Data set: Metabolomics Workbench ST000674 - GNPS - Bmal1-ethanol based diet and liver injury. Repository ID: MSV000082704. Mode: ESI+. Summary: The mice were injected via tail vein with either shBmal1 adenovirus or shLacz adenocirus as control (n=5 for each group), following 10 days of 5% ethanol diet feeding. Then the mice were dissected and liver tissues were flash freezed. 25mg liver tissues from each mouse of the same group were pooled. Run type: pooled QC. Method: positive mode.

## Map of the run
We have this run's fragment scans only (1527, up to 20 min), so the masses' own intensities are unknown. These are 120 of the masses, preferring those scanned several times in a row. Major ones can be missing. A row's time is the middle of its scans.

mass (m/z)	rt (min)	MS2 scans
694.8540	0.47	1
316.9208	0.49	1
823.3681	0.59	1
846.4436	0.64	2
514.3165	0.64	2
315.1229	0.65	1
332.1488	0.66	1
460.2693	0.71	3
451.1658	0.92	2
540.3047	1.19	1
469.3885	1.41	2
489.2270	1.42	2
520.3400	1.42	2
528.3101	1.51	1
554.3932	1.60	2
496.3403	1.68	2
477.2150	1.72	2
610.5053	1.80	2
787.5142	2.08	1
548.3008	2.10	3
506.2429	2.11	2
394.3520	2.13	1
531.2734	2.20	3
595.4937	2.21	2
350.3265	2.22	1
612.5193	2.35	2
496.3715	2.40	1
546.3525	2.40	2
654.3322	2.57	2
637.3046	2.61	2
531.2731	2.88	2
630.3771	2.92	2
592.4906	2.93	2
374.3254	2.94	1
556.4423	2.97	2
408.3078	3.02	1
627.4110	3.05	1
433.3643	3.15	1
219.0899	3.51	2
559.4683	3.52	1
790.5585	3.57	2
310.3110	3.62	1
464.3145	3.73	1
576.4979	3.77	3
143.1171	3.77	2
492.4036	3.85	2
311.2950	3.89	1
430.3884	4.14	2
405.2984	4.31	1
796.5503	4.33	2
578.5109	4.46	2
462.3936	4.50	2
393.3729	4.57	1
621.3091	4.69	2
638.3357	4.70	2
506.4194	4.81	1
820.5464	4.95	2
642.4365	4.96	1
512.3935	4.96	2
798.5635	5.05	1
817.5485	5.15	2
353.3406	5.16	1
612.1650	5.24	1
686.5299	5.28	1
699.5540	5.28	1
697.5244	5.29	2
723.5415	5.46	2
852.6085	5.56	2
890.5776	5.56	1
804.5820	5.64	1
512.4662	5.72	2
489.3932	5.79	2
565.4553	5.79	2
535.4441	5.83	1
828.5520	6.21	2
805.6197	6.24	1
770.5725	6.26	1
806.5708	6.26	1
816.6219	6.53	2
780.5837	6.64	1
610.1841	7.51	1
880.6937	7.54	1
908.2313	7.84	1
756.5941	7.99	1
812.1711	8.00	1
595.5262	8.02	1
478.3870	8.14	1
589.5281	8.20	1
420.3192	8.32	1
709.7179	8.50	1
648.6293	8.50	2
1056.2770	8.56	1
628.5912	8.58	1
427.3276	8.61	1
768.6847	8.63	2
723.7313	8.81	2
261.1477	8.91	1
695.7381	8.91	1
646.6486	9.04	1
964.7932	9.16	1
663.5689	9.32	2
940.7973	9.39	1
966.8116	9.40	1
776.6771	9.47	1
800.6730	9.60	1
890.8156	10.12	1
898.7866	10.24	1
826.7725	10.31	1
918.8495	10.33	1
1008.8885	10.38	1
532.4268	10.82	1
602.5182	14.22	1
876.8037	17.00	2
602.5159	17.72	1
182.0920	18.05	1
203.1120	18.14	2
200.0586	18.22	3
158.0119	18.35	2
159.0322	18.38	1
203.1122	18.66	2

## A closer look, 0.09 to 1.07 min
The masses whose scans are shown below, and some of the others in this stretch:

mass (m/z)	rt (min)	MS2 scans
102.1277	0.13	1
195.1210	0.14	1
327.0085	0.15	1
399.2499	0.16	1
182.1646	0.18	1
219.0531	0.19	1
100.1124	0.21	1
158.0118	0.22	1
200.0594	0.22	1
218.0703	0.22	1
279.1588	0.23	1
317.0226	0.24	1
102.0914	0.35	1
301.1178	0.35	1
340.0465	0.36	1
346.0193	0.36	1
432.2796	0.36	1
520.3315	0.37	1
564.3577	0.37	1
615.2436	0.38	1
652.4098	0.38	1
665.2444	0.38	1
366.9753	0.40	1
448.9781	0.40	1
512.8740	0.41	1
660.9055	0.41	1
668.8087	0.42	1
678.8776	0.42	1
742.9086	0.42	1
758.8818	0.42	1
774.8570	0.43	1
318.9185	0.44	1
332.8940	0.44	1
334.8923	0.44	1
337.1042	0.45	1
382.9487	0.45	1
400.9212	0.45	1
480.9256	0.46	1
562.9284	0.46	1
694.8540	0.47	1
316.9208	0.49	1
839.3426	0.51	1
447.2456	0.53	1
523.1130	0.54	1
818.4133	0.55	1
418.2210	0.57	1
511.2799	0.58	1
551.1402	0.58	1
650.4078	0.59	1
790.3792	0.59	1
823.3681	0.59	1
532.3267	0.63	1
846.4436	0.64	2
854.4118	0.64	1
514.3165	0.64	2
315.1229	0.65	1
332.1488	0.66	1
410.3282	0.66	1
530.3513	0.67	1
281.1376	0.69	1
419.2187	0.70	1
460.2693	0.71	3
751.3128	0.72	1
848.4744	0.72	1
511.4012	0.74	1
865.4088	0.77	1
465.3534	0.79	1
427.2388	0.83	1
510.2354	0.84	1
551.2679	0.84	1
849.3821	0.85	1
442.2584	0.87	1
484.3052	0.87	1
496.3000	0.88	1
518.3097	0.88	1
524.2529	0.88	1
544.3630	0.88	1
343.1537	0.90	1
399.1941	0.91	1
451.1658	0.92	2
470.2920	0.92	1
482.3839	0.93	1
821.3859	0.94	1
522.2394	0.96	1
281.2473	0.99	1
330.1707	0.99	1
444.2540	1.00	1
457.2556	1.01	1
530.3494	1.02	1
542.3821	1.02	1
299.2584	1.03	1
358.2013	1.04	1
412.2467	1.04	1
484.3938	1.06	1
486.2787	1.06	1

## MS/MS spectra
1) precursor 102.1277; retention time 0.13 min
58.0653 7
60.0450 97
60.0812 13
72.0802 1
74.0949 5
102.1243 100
Mass differences fit C3H6 to 60.0812. By mass alone: 60.0812 C3H10N+, 58.0653 C3H8N+.

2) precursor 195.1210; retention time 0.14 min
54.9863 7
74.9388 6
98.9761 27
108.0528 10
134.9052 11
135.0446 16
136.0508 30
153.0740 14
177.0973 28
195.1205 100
Ion formula C11H16NO2+; adduct and structure open. The selected precursor is its M+1 isotope peak.

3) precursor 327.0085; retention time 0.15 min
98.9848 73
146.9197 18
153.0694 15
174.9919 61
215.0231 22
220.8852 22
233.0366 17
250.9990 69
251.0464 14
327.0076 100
Ion formula probably C9H19Cl3O4P+. This scan alone may not settle the call.

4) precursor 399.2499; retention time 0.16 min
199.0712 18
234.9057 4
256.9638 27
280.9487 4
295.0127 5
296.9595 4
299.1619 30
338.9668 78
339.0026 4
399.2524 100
Ion formula probably C18H40O7P+. This scan alone may not settle the call.

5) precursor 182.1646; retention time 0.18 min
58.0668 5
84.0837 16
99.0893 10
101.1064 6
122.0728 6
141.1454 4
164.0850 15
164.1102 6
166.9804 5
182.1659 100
Ion formula probably C10H20N3+. The call may need more than this one scan.

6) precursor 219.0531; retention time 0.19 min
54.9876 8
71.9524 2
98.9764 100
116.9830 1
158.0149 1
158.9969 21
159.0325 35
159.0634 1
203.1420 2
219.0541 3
Likely metal adduct ion.

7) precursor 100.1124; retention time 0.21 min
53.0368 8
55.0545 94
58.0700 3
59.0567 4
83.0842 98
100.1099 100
Mass differences fit C2H7N to 55.0545. By mass alone: 55.0545 C4H7+.

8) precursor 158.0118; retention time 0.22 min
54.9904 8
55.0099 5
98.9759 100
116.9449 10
Likely inorganic or metal-containing ion.

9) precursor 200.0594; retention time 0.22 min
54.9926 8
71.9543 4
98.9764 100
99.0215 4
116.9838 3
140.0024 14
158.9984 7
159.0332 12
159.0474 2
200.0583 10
Probably not a sample metabolite as such: calcium adduct ion, CaC7H14NO3+.

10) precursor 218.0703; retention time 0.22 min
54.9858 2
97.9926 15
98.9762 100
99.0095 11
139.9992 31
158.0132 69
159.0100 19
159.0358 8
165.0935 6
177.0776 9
Probably not a sample metabolite as such: calcium adduct ion, CaC7H16NO4+.

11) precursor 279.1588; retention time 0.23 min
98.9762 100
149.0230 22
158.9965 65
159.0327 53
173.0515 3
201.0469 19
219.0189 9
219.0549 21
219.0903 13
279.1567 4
Probably not a sample metabolite as such: calcium adduct ion, CaC10H27N2O4+.

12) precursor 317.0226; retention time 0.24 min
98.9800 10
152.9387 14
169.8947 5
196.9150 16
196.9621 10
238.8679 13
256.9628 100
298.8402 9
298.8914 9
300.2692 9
Likely inorganic or metal-containing ion.

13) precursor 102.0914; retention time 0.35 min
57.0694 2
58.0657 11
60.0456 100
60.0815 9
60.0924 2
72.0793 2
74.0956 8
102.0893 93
Mass differences fit C3H6 to 60.0456. By mass alone: 60.0815 C3H10N+, 58.0657 C3H8N+.

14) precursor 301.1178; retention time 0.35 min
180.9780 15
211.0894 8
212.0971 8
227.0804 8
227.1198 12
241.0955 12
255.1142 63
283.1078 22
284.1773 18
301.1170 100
Ion formula probably C16H17N2O4+. The call may need more than this one scan.

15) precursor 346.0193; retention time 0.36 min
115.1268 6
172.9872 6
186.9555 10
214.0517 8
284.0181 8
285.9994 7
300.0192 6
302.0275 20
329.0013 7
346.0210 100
Mass differences fit C2H4O2 to 285.9994.

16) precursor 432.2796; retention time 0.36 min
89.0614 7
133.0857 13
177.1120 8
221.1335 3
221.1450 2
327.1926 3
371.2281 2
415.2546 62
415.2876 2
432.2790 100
Ion formula probably C18H42NO10+. The call may need more than this one scan.
Fragment ions: 133.0857 C6H13O3+; 177.1120 C8H17O4+; 221.1335 C17H17+; 415.2546 C18H39O10+ loss of NH3; 432.2790 C18H42NO10+ (precursor)
Candidates for C18H38O10 [M+NH4]+, with the chance of each: Nonaethylene glycol, OCCOCCOCCOCCOCCOCCOCCOCCOCCO, p=0.41; not listed, p=0.59

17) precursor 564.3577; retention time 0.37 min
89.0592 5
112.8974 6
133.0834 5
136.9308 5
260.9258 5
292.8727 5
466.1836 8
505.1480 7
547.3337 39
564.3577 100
Mass differences fit NH3 to 547.3337. By mass alone: 89.0592 C4H9O2+.

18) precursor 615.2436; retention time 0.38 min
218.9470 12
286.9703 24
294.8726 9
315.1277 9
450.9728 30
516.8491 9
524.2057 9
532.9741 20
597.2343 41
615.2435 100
Ion C33H35N4O8+, likely [M+H]+ of C33H34N4O8; structure open.

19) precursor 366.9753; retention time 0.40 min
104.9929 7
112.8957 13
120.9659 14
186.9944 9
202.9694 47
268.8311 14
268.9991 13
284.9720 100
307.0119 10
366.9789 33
Likely inorganic or metal-containing ion.

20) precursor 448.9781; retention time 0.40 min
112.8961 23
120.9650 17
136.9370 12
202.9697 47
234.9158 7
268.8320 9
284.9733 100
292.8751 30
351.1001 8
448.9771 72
Likely inorganic or metal-containing ion.

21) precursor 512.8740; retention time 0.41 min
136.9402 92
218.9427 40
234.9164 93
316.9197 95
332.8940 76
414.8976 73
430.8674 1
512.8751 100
Likely inorganic or metal-containing ion.

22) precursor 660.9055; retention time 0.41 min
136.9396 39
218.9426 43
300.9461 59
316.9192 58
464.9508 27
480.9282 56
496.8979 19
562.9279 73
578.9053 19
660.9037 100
Likely inorganic or metal-containing ion.

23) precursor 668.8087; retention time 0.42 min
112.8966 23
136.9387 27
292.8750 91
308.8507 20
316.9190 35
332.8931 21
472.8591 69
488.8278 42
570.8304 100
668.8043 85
Likely inorganic or metal-containing ion.

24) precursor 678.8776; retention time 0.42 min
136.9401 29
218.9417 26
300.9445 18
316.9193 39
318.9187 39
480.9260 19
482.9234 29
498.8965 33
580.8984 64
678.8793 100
Likely inorganic or metal-containing ion.

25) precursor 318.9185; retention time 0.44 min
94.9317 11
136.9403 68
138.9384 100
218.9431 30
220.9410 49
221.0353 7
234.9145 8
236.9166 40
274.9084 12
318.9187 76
Likely inorganic or metal-containing ion.

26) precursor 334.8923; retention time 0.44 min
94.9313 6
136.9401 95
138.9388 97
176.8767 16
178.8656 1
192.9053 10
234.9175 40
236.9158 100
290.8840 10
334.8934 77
Likely inorganic or metal-containing ion.

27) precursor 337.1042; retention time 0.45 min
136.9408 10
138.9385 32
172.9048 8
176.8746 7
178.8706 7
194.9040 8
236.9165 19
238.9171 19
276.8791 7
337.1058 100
Ion formula probably C18H18NaO5+. This ion alone may not settle the call.

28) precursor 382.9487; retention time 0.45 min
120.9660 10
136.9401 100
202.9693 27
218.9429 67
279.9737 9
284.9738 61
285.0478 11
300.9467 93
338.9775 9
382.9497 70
Likely inorganic or metal-containing ion.

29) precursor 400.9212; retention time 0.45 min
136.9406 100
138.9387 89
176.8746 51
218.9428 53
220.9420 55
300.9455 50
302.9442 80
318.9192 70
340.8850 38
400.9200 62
Likely inorganic or metal-containing ion.

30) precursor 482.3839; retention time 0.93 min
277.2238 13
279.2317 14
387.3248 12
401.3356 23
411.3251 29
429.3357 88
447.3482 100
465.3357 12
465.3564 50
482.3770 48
Ion C28H52NO5+, likely [M+NH4]+ of C28H48O5; structure open.
Fragment ions: 279.2317 C18H31O2+; 387.3248 C26H43O2+; 411.3251 C28H43O2+; 429.3357 C28H45O3+ loss of 2 H2O + NH3; 447.3482 C28H47O4+ loss of H2O + NH3; 465.3564 C28H49O5+ loss of NH3

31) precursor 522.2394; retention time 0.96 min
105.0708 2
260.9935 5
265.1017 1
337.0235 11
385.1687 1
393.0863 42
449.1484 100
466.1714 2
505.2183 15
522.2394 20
Tentative formulas, best first: C23H40NO10S+, score 0.10.

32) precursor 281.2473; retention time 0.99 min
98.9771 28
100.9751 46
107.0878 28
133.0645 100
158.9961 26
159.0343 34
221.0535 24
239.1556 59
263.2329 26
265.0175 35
Unassigned.

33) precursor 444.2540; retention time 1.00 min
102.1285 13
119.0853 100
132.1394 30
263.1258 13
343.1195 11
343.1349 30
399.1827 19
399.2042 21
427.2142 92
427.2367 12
By mass alone: 132.1394 C7H18NO+, 119.0853 C9H11+, 102.1285 C6H16N+.

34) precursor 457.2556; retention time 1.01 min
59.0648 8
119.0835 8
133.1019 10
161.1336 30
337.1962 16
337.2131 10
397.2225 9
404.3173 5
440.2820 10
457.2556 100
By mass alone: 161.1336 C12H17+, 133.1019 C10H13+.

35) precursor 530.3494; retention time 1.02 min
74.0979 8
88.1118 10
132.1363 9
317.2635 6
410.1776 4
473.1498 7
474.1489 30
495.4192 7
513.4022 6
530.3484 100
By mass alone: 88.1118 C5H14N+.

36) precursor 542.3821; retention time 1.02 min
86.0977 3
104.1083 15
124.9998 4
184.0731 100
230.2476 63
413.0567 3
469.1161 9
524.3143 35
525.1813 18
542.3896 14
Ion formula probably C26H57NO8P+.
Fragment ions: 124.9998 C2H6O4P+; 184.0731 C5H15NO4P+; 230.2476 C14H32NO+
Candidates for C26H57NO8P [M]+, with the chance of each: CCCCCCCCCCCCCCCCOC(C)C(O)COC(O)(OCC[N+](C)(C)C)P(=O)(O)O, p=0.38; not listed, p=0.62

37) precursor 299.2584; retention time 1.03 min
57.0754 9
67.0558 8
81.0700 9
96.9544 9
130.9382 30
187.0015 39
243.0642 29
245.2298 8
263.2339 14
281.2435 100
Ion formula C18H35O3+; adduct and structure open. This scan alone may not settle the call.

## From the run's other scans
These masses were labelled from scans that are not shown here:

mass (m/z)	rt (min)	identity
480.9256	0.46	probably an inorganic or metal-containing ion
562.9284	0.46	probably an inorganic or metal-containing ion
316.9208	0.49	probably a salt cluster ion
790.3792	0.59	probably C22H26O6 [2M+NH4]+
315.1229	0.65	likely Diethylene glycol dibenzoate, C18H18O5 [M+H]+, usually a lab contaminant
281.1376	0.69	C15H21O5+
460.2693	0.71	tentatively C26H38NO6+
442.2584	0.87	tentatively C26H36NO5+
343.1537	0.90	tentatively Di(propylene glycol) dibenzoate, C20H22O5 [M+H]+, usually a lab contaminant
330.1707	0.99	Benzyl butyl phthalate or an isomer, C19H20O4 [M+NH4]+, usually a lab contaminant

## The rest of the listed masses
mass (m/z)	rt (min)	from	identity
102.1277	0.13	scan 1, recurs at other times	not assigned (perhaps background, or a peak's tail)
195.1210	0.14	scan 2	perhaps an isotope peak of C11H16NO2+
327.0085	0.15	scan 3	tentatively C9H19Cl3O4P+
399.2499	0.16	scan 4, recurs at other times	tentatively C18H40O7P+ (perhaps background, or a peak's tail)
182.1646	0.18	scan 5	tentatively C10H20N3+
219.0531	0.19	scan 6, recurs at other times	probably a metal adduct ion (perhaps background, or a peak's tail)
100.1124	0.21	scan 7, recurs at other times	not assigned (perhaps background, or a peak's tail)
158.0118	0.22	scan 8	probably an inorganic or metal-containing ion
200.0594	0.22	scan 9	probably a calcium adduct ion
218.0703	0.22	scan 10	probably a calcium adduct ion
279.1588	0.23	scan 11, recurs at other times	probably a calcium adduct ion (perhaps background, or a peak's tail)
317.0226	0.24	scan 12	probably an inorganic or metal-containing ion
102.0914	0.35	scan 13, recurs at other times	not assigned (perhaps background, or a peak's tail)
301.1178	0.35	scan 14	tentatively C16H17N2O4+
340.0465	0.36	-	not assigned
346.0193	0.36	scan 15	not assigned
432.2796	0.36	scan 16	tentatively C18H42NO10+
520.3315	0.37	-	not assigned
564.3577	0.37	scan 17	not assigned
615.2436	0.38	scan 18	probably C33H34N4O8 [M+H]+
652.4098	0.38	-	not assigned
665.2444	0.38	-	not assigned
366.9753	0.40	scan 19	probably an inorganic or metal-containing ion
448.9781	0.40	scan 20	probably an inorganic or metal-containing ion
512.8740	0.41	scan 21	probably an inorganic or metal-containing ion
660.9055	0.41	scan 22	probably an inorganic or metal-containing ion
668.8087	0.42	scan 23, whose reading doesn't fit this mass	not assigned
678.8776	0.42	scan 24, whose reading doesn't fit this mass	not assigned
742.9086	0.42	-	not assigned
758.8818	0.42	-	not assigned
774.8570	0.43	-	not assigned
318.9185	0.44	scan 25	probably an inorganic or metal-containing ion
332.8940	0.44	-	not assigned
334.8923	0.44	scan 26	probably an inorganic or metal-containing ion
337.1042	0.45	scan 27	tentatively C18H18NaO5+
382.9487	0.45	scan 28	probably an inorganic or metal-containing ion
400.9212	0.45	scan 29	probably an inorganic or metal-containing ion
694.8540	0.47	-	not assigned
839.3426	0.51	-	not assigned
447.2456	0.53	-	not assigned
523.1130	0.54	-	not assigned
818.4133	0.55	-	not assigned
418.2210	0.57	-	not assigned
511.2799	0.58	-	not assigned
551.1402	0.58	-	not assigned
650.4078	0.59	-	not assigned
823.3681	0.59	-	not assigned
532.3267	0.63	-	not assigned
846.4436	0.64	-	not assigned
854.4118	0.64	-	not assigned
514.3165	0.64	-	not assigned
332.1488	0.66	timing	probably [M+NH4]+ of the molecule that gives 315.1229 (likely Diethylene glycol dibenzoate), usually a lab contaminant
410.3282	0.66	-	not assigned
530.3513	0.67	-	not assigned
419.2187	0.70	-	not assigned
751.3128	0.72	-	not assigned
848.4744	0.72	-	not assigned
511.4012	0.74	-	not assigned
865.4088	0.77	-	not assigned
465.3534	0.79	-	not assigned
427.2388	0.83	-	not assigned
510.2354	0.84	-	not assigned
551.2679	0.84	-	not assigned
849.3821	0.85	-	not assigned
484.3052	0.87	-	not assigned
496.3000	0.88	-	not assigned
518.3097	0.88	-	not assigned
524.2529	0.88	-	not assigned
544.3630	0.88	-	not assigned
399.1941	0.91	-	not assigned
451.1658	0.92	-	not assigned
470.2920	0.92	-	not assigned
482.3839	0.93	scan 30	probably C28H48O5 [M+NH4]+
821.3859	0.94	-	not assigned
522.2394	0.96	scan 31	not assigned
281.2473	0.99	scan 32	not assigned
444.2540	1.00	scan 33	not assigned
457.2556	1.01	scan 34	not assigned
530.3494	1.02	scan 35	not assigned
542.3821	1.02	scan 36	tentatively C26H57NO8P+
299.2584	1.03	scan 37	probably C18H35O3+
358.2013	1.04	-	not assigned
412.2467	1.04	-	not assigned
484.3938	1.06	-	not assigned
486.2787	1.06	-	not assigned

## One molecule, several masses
- At 0.65 min, 2 masses probably come from one molecule, likely Diethylene glycol dibenzoate (C18H18O5), usually a lab contaminant: 315.1229 [M+H]+ and 332.1488 [M+NH4]+.